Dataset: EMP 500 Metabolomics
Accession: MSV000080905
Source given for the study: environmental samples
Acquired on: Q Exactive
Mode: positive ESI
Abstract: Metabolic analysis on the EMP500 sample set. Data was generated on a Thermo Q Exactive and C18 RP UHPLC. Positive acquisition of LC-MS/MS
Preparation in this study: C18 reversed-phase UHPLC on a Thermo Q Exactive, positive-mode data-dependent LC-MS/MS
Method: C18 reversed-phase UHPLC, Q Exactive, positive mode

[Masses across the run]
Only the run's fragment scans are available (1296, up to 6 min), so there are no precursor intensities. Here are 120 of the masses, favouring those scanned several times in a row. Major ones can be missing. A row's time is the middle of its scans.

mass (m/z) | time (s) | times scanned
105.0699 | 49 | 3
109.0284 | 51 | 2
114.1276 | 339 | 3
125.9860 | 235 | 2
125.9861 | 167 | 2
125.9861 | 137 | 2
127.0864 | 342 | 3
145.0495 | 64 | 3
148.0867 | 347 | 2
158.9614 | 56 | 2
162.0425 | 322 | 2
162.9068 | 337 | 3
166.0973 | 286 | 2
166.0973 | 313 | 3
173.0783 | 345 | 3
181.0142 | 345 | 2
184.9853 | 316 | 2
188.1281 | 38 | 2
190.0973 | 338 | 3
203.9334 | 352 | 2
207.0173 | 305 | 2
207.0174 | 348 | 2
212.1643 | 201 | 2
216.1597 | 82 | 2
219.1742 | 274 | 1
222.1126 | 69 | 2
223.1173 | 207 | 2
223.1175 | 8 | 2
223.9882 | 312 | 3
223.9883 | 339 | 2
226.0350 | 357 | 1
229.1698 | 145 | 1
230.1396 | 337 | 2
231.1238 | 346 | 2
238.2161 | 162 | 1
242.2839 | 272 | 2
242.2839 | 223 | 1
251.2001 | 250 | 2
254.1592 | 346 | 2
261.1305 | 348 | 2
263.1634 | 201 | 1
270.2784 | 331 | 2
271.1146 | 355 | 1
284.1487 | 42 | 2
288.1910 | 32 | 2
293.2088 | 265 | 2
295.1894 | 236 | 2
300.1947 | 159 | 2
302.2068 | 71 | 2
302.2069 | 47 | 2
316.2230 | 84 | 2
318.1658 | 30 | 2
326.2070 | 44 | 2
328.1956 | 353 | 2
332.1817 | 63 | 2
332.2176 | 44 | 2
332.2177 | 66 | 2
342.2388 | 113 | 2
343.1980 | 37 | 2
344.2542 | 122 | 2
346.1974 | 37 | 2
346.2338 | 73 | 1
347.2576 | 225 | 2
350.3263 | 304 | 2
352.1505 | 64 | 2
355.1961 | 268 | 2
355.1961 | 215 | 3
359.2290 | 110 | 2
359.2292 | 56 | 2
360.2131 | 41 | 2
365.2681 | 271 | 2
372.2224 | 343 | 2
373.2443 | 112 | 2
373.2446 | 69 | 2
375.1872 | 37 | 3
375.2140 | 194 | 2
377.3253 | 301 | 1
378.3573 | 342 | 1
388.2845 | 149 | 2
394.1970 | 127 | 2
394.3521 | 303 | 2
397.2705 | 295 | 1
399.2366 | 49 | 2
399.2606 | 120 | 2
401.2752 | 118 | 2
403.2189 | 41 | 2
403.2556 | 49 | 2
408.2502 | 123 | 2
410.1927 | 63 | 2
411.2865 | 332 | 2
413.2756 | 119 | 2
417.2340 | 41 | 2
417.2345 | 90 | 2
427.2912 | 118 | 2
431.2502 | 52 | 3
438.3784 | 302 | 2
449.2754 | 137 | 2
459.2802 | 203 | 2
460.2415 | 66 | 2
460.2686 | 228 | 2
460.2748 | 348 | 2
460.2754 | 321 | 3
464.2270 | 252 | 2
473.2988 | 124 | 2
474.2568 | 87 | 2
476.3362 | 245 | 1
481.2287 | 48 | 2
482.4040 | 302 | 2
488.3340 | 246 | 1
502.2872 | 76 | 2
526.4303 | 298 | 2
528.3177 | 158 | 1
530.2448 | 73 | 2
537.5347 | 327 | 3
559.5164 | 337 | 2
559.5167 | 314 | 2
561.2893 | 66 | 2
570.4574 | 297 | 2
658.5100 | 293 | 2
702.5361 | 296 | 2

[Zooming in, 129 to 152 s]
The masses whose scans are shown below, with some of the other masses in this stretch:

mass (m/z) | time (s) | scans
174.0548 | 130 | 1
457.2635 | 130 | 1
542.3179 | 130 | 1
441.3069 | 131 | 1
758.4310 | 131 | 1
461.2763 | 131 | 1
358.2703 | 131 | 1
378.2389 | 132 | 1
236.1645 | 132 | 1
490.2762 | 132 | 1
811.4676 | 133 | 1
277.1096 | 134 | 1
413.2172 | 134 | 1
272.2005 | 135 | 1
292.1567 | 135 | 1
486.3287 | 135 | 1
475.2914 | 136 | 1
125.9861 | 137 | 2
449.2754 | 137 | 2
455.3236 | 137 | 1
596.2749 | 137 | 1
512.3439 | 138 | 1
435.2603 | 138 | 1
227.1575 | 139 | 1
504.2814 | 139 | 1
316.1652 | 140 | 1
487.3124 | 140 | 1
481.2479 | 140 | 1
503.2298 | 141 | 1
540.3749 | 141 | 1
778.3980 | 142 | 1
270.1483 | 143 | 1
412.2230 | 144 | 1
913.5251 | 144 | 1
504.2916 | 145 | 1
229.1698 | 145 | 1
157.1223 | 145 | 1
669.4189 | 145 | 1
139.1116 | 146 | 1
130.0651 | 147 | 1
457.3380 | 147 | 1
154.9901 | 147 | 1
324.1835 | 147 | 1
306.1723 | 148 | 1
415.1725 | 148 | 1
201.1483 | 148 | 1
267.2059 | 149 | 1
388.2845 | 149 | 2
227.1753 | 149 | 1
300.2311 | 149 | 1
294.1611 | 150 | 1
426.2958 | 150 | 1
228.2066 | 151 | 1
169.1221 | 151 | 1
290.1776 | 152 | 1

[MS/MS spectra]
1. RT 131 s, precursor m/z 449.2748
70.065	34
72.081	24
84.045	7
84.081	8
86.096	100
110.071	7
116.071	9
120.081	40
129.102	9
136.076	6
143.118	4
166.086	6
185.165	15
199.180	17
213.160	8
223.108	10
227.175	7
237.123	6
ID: C23H37N4O5+; most likely C23H36N4O5 as [M+H]+. No structure assigned. Confidence 0.93.
Peak assignments:
  m/z 237.123 C12H17N2O3+
  m/z 227.175 C12H23N2O2+
  m/z 223.108 C11H15N2O3+
  m/z 213.160 C11H21N2O2+
  m/z 199.180 C11H23N2O+
  m/z 185.165 C10H21N2O+
  m/z 166.086 C9H12NO2+
  m/z 143.118 C7H15N2O+
  m/z 136.076 C8H10NO+
  m/z 129.102 C6H13N2O+
  m/z 120.081 C8H10N+
  m/z 116.071 C5H10NO2+
  m/z 110.071 C5H8N3+
  m/z 86.096 C5H12N+
  m/z 84.081 C5H10N+
  m/z 84.045 C4H6NO+
  m/z 72.081 C4H10N+
  m/z 70.065 C4H8N+

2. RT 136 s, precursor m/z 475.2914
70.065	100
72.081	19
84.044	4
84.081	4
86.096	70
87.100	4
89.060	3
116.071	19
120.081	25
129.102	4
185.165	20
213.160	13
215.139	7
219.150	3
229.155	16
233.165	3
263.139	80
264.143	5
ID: C25H39N4O5+; most likely C25H38N4O5 as [M+H]+. No structure assigned. This scan alone may not settle the call. Confidence 0.85.
Possible structures for C25H38N4O5 [M+H]+ (probability):
  CC(C)CC(NC(=O)C1CCCN1C(=O)C(N)C(C)C)C(=O)NC(Cc1ccccc1)C(=O)O (in silico) (0.07)
  CCC(C)C(NC(=O)C1CCCN1C(=O)C(N)C(C)C)C(=O)NC(Cc1ccccc1)C(=O)O (in silico) (0.03)
  not listed (0.90)
Peak assignments:
  m/z 263.139 C14H19N2O3+
  m/z 229.155 C11H21N2O3+
  m/z 215.139 C10H19N2O3+
  m/z 213.160 C11H21N2O2+
  m/z 185.165 C10H21N2O+
  m/z 129.102 C6H13N2O+
  m/z 120.081 C8H10N+
  m/z 116.071 C5H10NO2+
  m/z 86.096 C5H12N+
  m/z 72.081 C4H10N+
  m/z 70.065 C4H8N+

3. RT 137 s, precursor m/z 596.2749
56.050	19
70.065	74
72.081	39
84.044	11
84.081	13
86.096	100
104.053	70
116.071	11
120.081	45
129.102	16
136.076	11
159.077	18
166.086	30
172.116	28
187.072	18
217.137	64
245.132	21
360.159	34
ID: Low-mass fragments fit 159.077 C6H11N2O3+, 136.076 C8H10NO+, 129.102 C6H13N2O+, 120.081 C8H10N+, 116.071 C5H10NO2+, 86.096 C5H12N+, 84.081 C5H10N+, 84.044 C4H6NO+, 72.081 C4H10N+, 70.065 C4H8N+, 56.050 C3H6N+. Possible markers: 120.081 (phenylalanine immonium), 86.096 (leucine or isoleucine immonium), 70.065 (proline immonium).

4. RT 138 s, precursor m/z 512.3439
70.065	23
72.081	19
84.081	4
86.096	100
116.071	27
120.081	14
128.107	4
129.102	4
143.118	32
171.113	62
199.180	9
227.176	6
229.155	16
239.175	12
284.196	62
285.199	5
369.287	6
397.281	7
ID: C25H46N5O6+; most likely C25H45N5O6 as [M+H]+. No structure assigned. Confidence 0.99.
Peak assignments:
  m/z 397.281 C20H37N4O4+
  m/z 369.287 C19H37N4O3+
  m/z 284.196 C14H26N3O3+
  m/z 239.175 C13H23N2O2+
  m/z 229.155 C11H21N2O3+
  m/z 227.176 C12H23N2O2+
  m/z 199.180 C11H23N2O+
  m/z 171.113 C8H15N2O2+
  m/z 143.118 C7H15N2O+
  m/z 120.081 C8H10N+
  m/z 116.071 C5H10NO2+
  m/z 86.096 C5H12N+
  m/z 72.081 C4H10N+
  m/z 70.065 C4H8N+

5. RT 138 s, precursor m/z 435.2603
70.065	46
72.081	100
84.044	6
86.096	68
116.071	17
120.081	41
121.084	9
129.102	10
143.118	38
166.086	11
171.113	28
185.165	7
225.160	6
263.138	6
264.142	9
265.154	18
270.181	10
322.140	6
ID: C22H35N4O5+; most likely C22H34N4O5 as [M+H]+. No structure assigned. Confidence 0.94. Likely class: Polypeptides.
Peak assignments:
  m/z 322.140 C15H20N3O5+
  m/z 270.181 C13H24N3O3+
  m/z 265.154 C14H21N2O3+
  m/z 225.160 C12H21N2O2+
  m/z 185.165 C10H21N2O+
  m/z 171.113 C8H15N2O2+
  m/z 166.086 C9H12NO2+
  m/z 143.118 C7H15N2O+
  m/z 129.102 C6H13N2O+
  m/z 120.081 C8H10N+
  m/z 116.071 C5H10NO2+
  m/z 86.096 C5H12N+
  m/z 84.044 C4H6NO+
  m/z 72.081 C4H10N+
  m/z 70.065 C4H8N+

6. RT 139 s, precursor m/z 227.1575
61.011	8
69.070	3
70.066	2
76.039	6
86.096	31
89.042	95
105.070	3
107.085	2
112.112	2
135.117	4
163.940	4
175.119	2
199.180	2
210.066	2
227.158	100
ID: C12H23N2S+; most likely C12H22N2S as [M+H]+. No structure assigned. Confidence 0.70.
Peak assignments:
  m/z 227.158 C12H23N2S+ precursor
  m/z 135.117 C10H15+ loss of C2H8N2S
  m/z 89.042 C4H9S+
  m/z 86.096 C5H12N+
  m/z 61.011 C2H5S+

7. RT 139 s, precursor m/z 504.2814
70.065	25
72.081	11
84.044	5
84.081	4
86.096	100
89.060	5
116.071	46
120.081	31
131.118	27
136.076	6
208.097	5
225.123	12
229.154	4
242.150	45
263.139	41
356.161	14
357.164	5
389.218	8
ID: C25H38N5O6+; most likely C25H37N5O6 as [M+H]+. No structure assigned. Confidence 0.99.
Possible structures for C25H37N5O6 [M+H]+ (probability):
  CC(C)CC(N)C(=O)NC(CCC(N)=O)C(=O)NC(Cc1ccccc1)C(=O)N1CCCC1C(=O)O (in silico) (0.18)
  not listed (0.82)
Peak assignments:
  m/z 389.218 C20H29N4O4+
  m/z 263.139 C14H19N2O3+
  m/z 242.150 C11H20N3O3+
  m/z 229.154 C11H21N2O3+
  m/z 225.123 C11H17N2O3+
  m/z 208.097 C11H14NO3+
  m/z 136.076 C8H10NO+
  m/z 131.118 C6H15N2O+
  m/z 120.081 C8H10N+
  m/z 116.071 C5H10NO2+
  m/z 86.096 C5H12N+
  m/z 84.044 C4H6NO+
  m/z 72.081 C4H10N+
  m/z 70.065 C4H8N+

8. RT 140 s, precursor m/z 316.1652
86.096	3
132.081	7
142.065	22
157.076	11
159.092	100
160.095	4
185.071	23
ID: Ion formula probably C17H22N3O3+. Confidence 0.72.
Peak assignments:
  m/z 185.071 C11H9N2O+
  m/z 159.092 C10H11N2+
  m/z 157.076 C10H9N2+
  m/z 142.065 C10H8N+
  m/z 132.081 C9H10N+

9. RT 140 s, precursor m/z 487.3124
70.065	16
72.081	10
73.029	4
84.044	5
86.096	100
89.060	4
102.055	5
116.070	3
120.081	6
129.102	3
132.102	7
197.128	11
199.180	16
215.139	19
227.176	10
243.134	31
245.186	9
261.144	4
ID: Composition C23H43N4O7+; not identified further. Confidence 0.97.
Peak assignments:
  m/z 245.186 C12H25N2O3+
  m/z 243.134 C11H19N2O4+
  m/z 227.176 C12H23N2O2+
  m/z 215.139 C10H19N2O3+
  m/z 199.180 C11H23N2O+
  m/z 197.128 C10H17N2O2+
  m/z 132.102 C6H14NO2+
  m/z 120.081 C8H10N+
  m/z 102.055 C4H8NO2+
  m/z 86.096 C5H12N+
  m/z 84.044 C4H6NO+
  m/z 72.081 C4H10N+
  m/z 70.065 C4H8N+

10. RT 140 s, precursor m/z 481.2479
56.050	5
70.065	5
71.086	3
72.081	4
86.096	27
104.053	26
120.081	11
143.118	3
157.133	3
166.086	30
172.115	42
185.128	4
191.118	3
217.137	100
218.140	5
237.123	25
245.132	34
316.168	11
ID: Low-mass fragments fit 120.081 C8H10N+, 86.096 C5H12N+, 70.065 C4H8N+, 56.050 C3H6N+. Possible markers: 86.096 (leucine or isoleucine immonium). Ranked ion formulas (unconfirmed): C23H37N4O5S+, score 0.15.

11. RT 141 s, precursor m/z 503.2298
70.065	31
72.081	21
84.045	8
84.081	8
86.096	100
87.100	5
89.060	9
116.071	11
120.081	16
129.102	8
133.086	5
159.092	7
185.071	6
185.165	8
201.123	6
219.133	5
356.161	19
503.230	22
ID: Low-mass fragments fit 159.092 C10H11N2+, 133.086 C6H13O3+, 129.102 C6H13N2O+, 120.081 C8H10N+, 116.071 C5H10NO2+, 89.060 C4H9O2+, 86.096 C5H12N+, 84.081 C5H10N+, 84.045 C4H6NO+, 72.081 C4H10N+, 70.065 C4H8N+. Possible markers: 120.081 (phenylalanine immonium), 86.096 (leucine or isoleucine immonium), 70.065 (proline immonium).

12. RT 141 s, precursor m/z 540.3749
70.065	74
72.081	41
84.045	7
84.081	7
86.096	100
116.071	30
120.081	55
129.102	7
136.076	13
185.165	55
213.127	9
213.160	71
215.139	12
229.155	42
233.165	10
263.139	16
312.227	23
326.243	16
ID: C27H50N5O6+; most likely C27H49N5O6 as [M+H]+. No structure assigned. Confidence 0.98.
Possible structures for C27H49N5O6 [M+H]+ (probability):
  CCC(C)C(NC(=O)C(CC(C)C)NC(=O)C(N)C(C)C)C(=O)NC(C(=O)N1CCCC1C(=O)O)C(C)C (0.09)
  CCC(C)C(NC(=O)C(NC(=O)C(N)CC(C)C)C(C)C)C(=O)NC(C(=O)N1CCCC1C(=O)O)C(C)C (in silico) (0.03)
  not listed (0.88)
Peak assignments:
  m/z 326.243 C17H32N3O3+
  m/z 312.227 C16H30N3O3+
  m/z 263.139 C14H19N2O3+
  m/z 233.165 C14H21N2O+
  m/z 229.155 C11H21N2O3+
  m/z 215.139 C10H19N2O3+
  m/z 213.160 C11H21N2O2+
  m/z 213.127 C15H17O+
  m/z 185.165 C10H21N2O+
  m/z 136.076 C8H10NO+
  m/z 129.102 C6H13N2O+
  m/z 120.081 C8H10N+
  m/z 116.071 C5H10NO2+
  m/z 86.096 C5H12N+
  m/z 84.081 C5H10N+
  m/z 84.045 C4H6NO+
  m/z 72.081 C4H10N+
  m/z 70.065 C4H8N+

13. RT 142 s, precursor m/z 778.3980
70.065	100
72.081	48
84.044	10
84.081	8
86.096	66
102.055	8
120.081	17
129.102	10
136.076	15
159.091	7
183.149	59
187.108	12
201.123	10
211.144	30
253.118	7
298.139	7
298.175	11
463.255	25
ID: Ion formula probably C36H56N7O12+. Confidence 0.66.
Peak assignments:
  m/z 298.175 C14H24N3O4+
  m/z 298.139 C13H20N3O5+
  m/z 253.118 C12H17N2O4+
  m/z 211.144 C11H19N2O2+
  m/z 201.123 C9H17N2O3+
  m/z 187.108 C8H15N2O3+
  m/z 183.149 C10H19N2O+
  m/z 159.091 C10H11N2+
  m/z 136.076 C8H10NO+
  m/z 129.102 C6H13N2O+
  m/z 120.081 C8H10N+
  m/z 102.055 C4H8NO2+
  m/z 86.096 C5H12N+
  m/z 84.081 C5H10N+
  m/z 84.044 C4H6NO+
  m/z 72.081 C4H10N+
  m/z 70.065 C4H8N+

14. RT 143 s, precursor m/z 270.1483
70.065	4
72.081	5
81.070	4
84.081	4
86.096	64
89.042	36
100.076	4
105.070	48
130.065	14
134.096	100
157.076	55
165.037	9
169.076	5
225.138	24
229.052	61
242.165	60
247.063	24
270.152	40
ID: Ion formula probably C17H20NO2+.

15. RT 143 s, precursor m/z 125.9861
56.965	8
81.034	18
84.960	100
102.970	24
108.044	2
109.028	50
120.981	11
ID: Probably not a sample metabolite as such: calcium adduct ion, CaC3H4NO2+. Confidence 0.65.

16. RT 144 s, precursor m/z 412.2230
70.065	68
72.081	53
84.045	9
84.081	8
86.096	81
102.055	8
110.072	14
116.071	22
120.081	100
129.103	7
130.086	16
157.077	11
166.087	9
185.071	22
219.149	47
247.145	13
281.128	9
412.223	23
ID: C23H30N3O4+; most likely C23H29N3O4 as [M+H]+. No structure assigned. Confidence 0.94.
Possible structures for C23H29N3O4 [M+H]+ (probability):
  Val-Phe-Phe, CC(C)C(N)C(=O)NC(Cc1ccccc1)C(=O)NC(Cc1ccccc1)C(=O)O (0.08)
  Phe-Val-Phe, CC(C)C(NC(=O)C(N)Cc1ccccc1)C(=O)NC(Cc1ccccc1)C(=O)O (0.04)
  not listed (0.88)
Peak assignments:
  m/z 412.223 C23H30N3O4+ precursor
  m/z 281.128 C17H17N2O2+
  m/z 247.145 C14H19N2O2+
  m/z 219.149 C13H19N2O+
  m/z 185.071 C11H9N2O+
  m/z 166.087 C9H12NO2+
  m/z 157.077 C10H9N2+
  m/z 130.086 C6H12NO2+
  m/z 129.103 C6H13N2O+
  m/z 120.081 C8H10N+
  m/z 116.071 C5H10NO2+
  m/z 110.072 C5H8N3+
  m/z 102.055 C4H8NO2+
  m/z 86.096 C5H12N+
  m/z 84.081 C5H10N+
  m/z 84.045 C4H6NO+
  m/z 72.081 C4H10N+
  m/z 70.065 C4H8N+

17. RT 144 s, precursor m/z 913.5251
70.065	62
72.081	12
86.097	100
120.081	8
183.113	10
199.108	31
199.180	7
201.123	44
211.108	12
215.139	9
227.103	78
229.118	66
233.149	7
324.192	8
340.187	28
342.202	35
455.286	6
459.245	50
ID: Low-mass fragments fit 120.081 C8H10N+, 86.097 C5H12N+, 72.081 C4H10N+, 70.065 C4H8N+. Possible markers: 86.097 (leucine or isoleucine immonium), 70.065 (proline immonium).

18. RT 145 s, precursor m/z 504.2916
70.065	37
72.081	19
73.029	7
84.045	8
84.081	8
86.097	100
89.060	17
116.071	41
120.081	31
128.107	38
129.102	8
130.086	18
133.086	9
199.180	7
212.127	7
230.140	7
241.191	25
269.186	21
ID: C23H42N3O9+; most likely C23H41N3O9 as [M+H]+. No structure assigned. Confidence 0.90. Likely class: Carboxylic acids and derivatives.
Peak assignments:
  m/z 269.186 C14H25N2O3+
  m/z 241.191 C13H25N2O2+
  m/z 199.180 C11H23N2O+
  m/z 133.086 C6H13O3+
  m/z 130.086 C6H12NO2+
  m/z 129.102 C6H13N2O+
  m/z 128.107 C7H14NO+
  m/z 120.081 C8H10N+
  m/z 116.071 C5H10NO2+
  m/z 89.060 C4H9O2+
  m/z 86.097 C5H12N+
  m/z 84.081 C5H10N+
  m/z 84.045 C4H6NO+
  m/z 73.029 C3H5O2+
  m/z 72.081 C4H10N+
  m/z 70.065 C4H8N+

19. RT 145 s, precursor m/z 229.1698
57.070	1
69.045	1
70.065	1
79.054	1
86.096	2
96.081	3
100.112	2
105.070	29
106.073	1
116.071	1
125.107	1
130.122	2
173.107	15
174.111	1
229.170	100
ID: Composition C15H21N2+; not identified further. Confidence 0.99.
Peak assignments:
  m/z 229.170 C15H21N2+ precursor
  m/z 173.107 C11H13N2+ loss of C4H8
  m/z 125.107 C7H13N2+
  m/z 105.070 C8H9+
  m/z 100.112 C6H14N+
  m/z 96.081 C6H10N+
  m/z 86.096 C5H12N+

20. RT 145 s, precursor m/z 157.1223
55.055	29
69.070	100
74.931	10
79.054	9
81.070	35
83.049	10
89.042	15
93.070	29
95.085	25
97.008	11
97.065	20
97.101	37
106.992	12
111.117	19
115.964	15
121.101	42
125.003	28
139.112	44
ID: Tentatively Delta-nonalactone, CCCCC1CCCC(=O)O1 or a related isomer (C9H16O2, [M+H]+). Confidence 0.50. Likely class: Lactones.
Possible structures for C9H16O2 [M+H]+ (probability):
  Delta-nonalactone, CCCCC1CCCC(=O)O1 (0.28)
  -Nonanolactone, CCCCCC1CCC(=O)O1 (0.14)
  3-Methyl-4-octanolide, CCCCC1OC(=O)CC1C (0.05)
  4-Hydroxynonenal, CCCCCC(O)C=CC=O (0.03)
  not listed (0.50)
Peak assignments:
  m/z 139.112 C9H15O+ loss of H2O
  m/z 121.101 C9H13+ loss of 2 H2O
  m/z 111.117 C8H15+ loss of CH2O2
  m/z 97.101 C7H13+ loss of C2H4O2
  m/z 97.065 C6H9O+ loss of C3H8O
  m/z 95.085 C7H11+ loss of C2H6O2
  m/z 93.070 C7H9+
  m/z 83.049 C5H7O+ loss of C4H10O
  m/z 81.070 C6H9+ loss of C3H8O2
  m/z 79.054 C6H7+
  m/z 69.070 C5H9+ loss of C4H8O2
  m/z 55.055 C4H7+

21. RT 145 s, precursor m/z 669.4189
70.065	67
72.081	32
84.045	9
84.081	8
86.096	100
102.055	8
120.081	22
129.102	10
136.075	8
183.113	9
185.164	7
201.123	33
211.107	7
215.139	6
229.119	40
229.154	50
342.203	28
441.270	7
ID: Low-mass fragments fit 136.075 C8H10NO+, 129.102 C6H13N2O+, 120.081 C8H10N+, 102.055 C4H8NO2+, 86.096 C5H12N+, 84.081 C5H10N+, 84.045 C4H6NO+, 72.081 C4H10N+, 70.065 C4H8N+. Possible markers: 120.081 (phenylalanine immonium), 86.096 (leucine or isoleucine immonium), 70.065 (proline immonium).

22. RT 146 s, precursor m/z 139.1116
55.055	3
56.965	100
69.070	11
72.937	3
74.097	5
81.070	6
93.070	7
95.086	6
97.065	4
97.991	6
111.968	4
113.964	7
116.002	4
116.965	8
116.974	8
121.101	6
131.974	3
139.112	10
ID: Comes out with scan 20, and the two masses fit one molecule, C9H16O2, as [M+H]+ there and [M+H-H2O]+ here. The ion is then C9H15O+.

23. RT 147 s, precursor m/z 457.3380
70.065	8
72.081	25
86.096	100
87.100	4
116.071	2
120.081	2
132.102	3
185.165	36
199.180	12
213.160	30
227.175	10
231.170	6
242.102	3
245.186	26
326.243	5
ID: C23H45N4O5+; most likely C23H44N4O5 as [M+H]+. No structure assigned. Confidence 1.00.
Peak assignments:
  m/z 326.243 C17H32N3O3+
  m/z 245.186 C12H25N2O3+
  m/z 231.170 C11H23N2O3+
  m/z 227.175 C12H23N2O2+
  m/z 213.160 C11H21N2O2+
  m/z 199.180 C11H23N2O+
  m/z 185.165 C10H21N2O+
  m/z 86.096 C5H12N+
  m/z 72.081 C4H10N+
  m/z 70.065 C4H8N+

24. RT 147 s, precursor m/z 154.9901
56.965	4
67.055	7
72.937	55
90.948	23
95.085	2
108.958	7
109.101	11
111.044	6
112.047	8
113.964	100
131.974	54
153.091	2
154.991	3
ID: Reads as inorganic or metal-containing ion. Confidence 0.80.

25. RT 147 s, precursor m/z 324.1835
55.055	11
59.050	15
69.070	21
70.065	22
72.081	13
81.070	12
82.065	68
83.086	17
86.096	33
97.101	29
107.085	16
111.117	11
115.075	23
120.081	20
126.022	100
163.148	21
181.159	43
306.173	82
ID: C14H30NO5S+; most likely C14H29NO5S as [M+H]+. No structure assigned. Confidence 0.82.
Possible structures for C14H29NO5S [M+H]+ (probability):
  CCCCCCCCCC(O)CC(=O)NCCS(=O)(=O)O (in silico) (0.11)
  not listed (0.89)
Peak assignments:
  m/z 306.173 C14H28NO4S+ loss of H2O
  m/z 181.159 C12H21O+
  m/z 163.148 C12H19+
  m/z 126.022 C2H8NO3S+
  m/z 120.081 C8H10N+
  m/z 115.075 C6H11O2+
  m/z 111.117 C8H15+
  m/z 107.085 C8H11+
  m/z 97.101 C7H13+
  m/z 86.096 C5H12N+
  m/z 83.086 C6H11+
  m/z 82.065 C5H8N+
  m/z 81.070 C6H9+
  m/z 72.081 C4H10N+
  m/z 70.065 C4H8N+
  m/z 69.070 C5H9+
  m/z 59.050 C3H7O+
  m/z 55.055 C4H7+

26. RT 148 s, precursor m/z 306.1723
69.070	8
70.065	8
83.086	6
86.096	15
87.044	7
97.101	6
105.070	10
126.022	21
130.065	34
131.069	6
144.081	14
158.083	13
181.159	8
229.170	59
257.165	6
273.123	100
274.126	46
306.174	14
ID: Ion formula probably C14H28NO4S+. Another ion of the same compound would help confirm this.

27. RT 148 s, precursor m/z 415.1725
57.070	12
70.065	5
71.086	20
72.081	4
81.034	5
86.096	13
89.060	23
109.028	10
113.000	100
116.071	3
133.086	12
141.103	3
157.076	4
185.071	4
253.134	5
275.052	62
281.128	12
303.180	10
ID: Low-mass fragments fit 133.086 C6H13O3+, 109.028 C6H5O2+, 89.060 C4H9O2+, 86.096 C5H12N+, 81.034 C5H5O+, 71.086 C5H11+, 70.065 C4H8N+, 57.070 C4H9+. Possible markers: 89.060 (polyethylene glycol unit).

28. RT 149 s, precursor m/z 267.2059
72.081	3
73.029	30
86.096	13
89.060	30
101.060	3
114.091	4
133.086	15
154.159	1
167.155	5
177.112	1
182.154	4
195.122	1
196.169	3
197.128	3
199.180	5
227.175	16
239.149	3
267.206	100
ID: Ion formula probably C15H27N2O2+. Confidence 0.68.
Peak assignments:
  m/z 267.206 C15H27N2O2+ precursor
  m/z 227.175 C12H23N2O2+ loss of C3H4
  m/z 199.180 C11H23N2O+ loss of C4H4O
  m/z 197.128 C10H17N2O2+ loss of C5H10
  m/z 196.169 C12H22NO+ loss of C3H5NO
  m/z 182.154 C11H20NO+ loss of C4H7NO
  m/z 167.155 C10H19N2+
  m/z 154.159 C10H20N+
  m/z 114.091 C6H12NO+
  m/z 101.060 C5H9O2+
  m/z 86.096 C5H12N+
  m/z 73.029 C3H5O2+
  m/z 72.081 C4H10N+

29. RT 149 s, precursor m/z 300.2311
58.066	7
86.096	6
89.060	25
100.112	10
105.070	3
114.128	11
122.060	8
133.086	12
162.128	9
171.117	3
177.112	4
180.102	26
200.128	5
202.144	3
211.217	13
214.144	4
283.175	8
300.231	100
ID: Low-mass fragments fit 171.117 C13H15+, 162.128 C11H16N+, 122.060 C7H8NO+, 114.128 C7H16N+, 105.070 C8H9+, 100.112 C6H14N+, 89.060 C4H9O2+, 86.096 C5H12N+, 58.066 C3H8N+. Possible markers: 89.060 (polyethylene glycol unit), 86.096 (leucine or isoleucine immonium).

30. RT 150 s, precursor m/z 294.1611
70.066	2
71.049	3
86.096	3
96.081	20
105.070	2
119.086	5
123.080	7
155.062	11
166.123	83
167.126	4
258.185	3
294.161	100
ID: Low-mass fragments fit 166.123 C10H16NO+, 123.080 C8H11O+, 119.086 C9H11+, 96.081 C6H10N+. Ranked ion formulas (unconfirmed): C17H25ClNO+, score 0.37.

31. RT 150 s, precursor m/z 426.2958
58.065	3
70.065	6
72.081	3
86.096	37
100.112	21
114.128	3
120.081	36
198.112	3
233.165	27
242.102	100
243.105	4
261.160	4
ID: Ranked ion formulas (unconfirmed): C22H40N3O5+, score 0.68. If right, neutral C22H39N3O5, [M+H]+. Assuming C22H40N3O5+: fragments: 242.102 C11H16NO5+, 233.165 C14H21N2O+, 120.081 C8H10N+, 100.112 C6H14N+, 86.096 C5H12N+, 70.065 C4H8N+.

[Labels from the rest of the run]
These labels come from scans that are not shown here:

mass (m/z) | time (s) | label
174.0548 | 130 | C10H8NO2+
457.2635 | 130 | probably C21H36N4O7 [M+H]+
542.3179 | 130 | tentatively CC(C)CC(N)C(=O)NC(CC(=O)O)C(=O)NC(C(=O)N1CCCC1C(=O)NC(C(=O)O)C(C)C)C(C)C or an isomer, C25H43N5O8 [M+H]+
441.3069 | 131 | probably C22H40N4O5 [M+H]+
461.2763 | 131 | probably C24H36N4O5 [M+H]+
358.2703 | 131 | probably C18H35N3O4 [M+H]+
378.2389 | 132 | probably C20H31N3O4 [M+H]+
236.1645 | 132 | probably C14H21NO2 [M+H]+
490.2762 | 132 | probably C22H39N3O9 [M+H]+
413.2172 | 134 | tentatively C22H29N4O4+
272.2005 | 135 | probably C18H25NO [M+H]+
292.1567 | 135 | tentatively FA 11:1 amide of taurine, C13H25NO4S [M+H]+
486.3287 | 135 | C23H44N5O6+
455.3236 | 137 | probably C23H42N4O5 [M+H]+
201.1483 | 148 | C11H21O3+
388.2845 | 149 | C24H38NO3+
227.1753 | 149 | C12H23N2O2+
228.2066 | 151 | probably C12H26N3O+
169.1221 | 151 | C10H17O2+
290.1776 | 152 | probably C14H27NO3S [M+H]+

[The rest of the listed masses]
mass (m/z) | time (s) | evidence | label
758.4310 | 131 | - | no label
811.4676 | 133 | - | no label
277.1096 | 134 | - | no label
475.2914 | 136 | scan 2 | probably C25H38N4O5 [M+H]+
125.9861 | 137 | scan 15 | probably a calcium adduct ion
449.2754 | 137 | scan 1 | probably C23H36N4O5 [M+H]+
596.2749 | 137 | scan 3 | no label
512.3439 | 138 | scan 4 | probably C25H45N5O6 [M+H]+
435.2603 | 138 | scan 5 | probably C22H34N4O5 [M+H]+
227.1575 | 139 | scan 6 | probably C12H22N2S [M+H]+
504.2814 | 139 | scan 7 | probably C25H37N5O6 [M+H]+
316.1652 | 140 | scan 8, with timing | tentatively C17H22N3O3+, though it may just be [M+2Na-H]+ of the molecule that gives 272.2005 (C18H25NO)
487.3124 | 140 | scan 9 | C23H43N4O7+
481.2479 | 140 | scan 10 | no label
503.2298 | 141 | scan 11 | no label
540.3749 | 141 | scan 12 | probably C27H49N5O6 [M+H]+
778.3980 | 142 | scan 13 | tentatively C36H56N7O12+
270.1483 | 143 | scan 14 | tentatively C17H20NO2+
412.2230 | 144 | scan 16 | probably C23H29N3O4 [M+H]+
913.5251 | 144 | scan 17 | no label
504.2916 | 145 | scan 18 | probably C23H41N3O9 [M+H]+
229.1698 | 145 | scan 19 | C15H21N2+
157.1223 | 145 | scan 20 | tentatively Delta-nonalactone or an isomer, C9H16O2 [M+H]+
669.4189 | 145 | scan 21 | no label
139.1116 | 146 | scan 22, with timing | probably [M+H-H2O]+ of the molecule that gives 157.1223 (tentatively Delta-nonalactone or an isomer)
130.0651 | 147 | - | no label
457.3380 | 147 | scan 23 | probably C23H44N4O5 [M+H]+
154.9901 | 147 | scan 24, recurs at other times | probably an inorganic or metal-containing ion (perhaps background, or a peak's tail)
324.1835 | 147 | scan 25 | probably C14H29NO5S [M+H]+
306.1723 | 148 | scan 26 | tentatively C14H28NO4S+
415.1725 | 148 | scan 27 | no label
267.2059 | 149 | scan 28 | tentatively C15H27N2O2+
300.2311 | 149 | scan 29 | no label
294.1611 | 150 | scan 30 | no label
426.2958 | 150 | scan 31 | no label

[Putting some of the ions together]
- At 145 s, 2 masses probably come from one molecule, tentatively Delta-nonalactone or an isomer (C9H16O2): 157.1223 [M+H]+ and 139.1116 [M+H-H2O]+.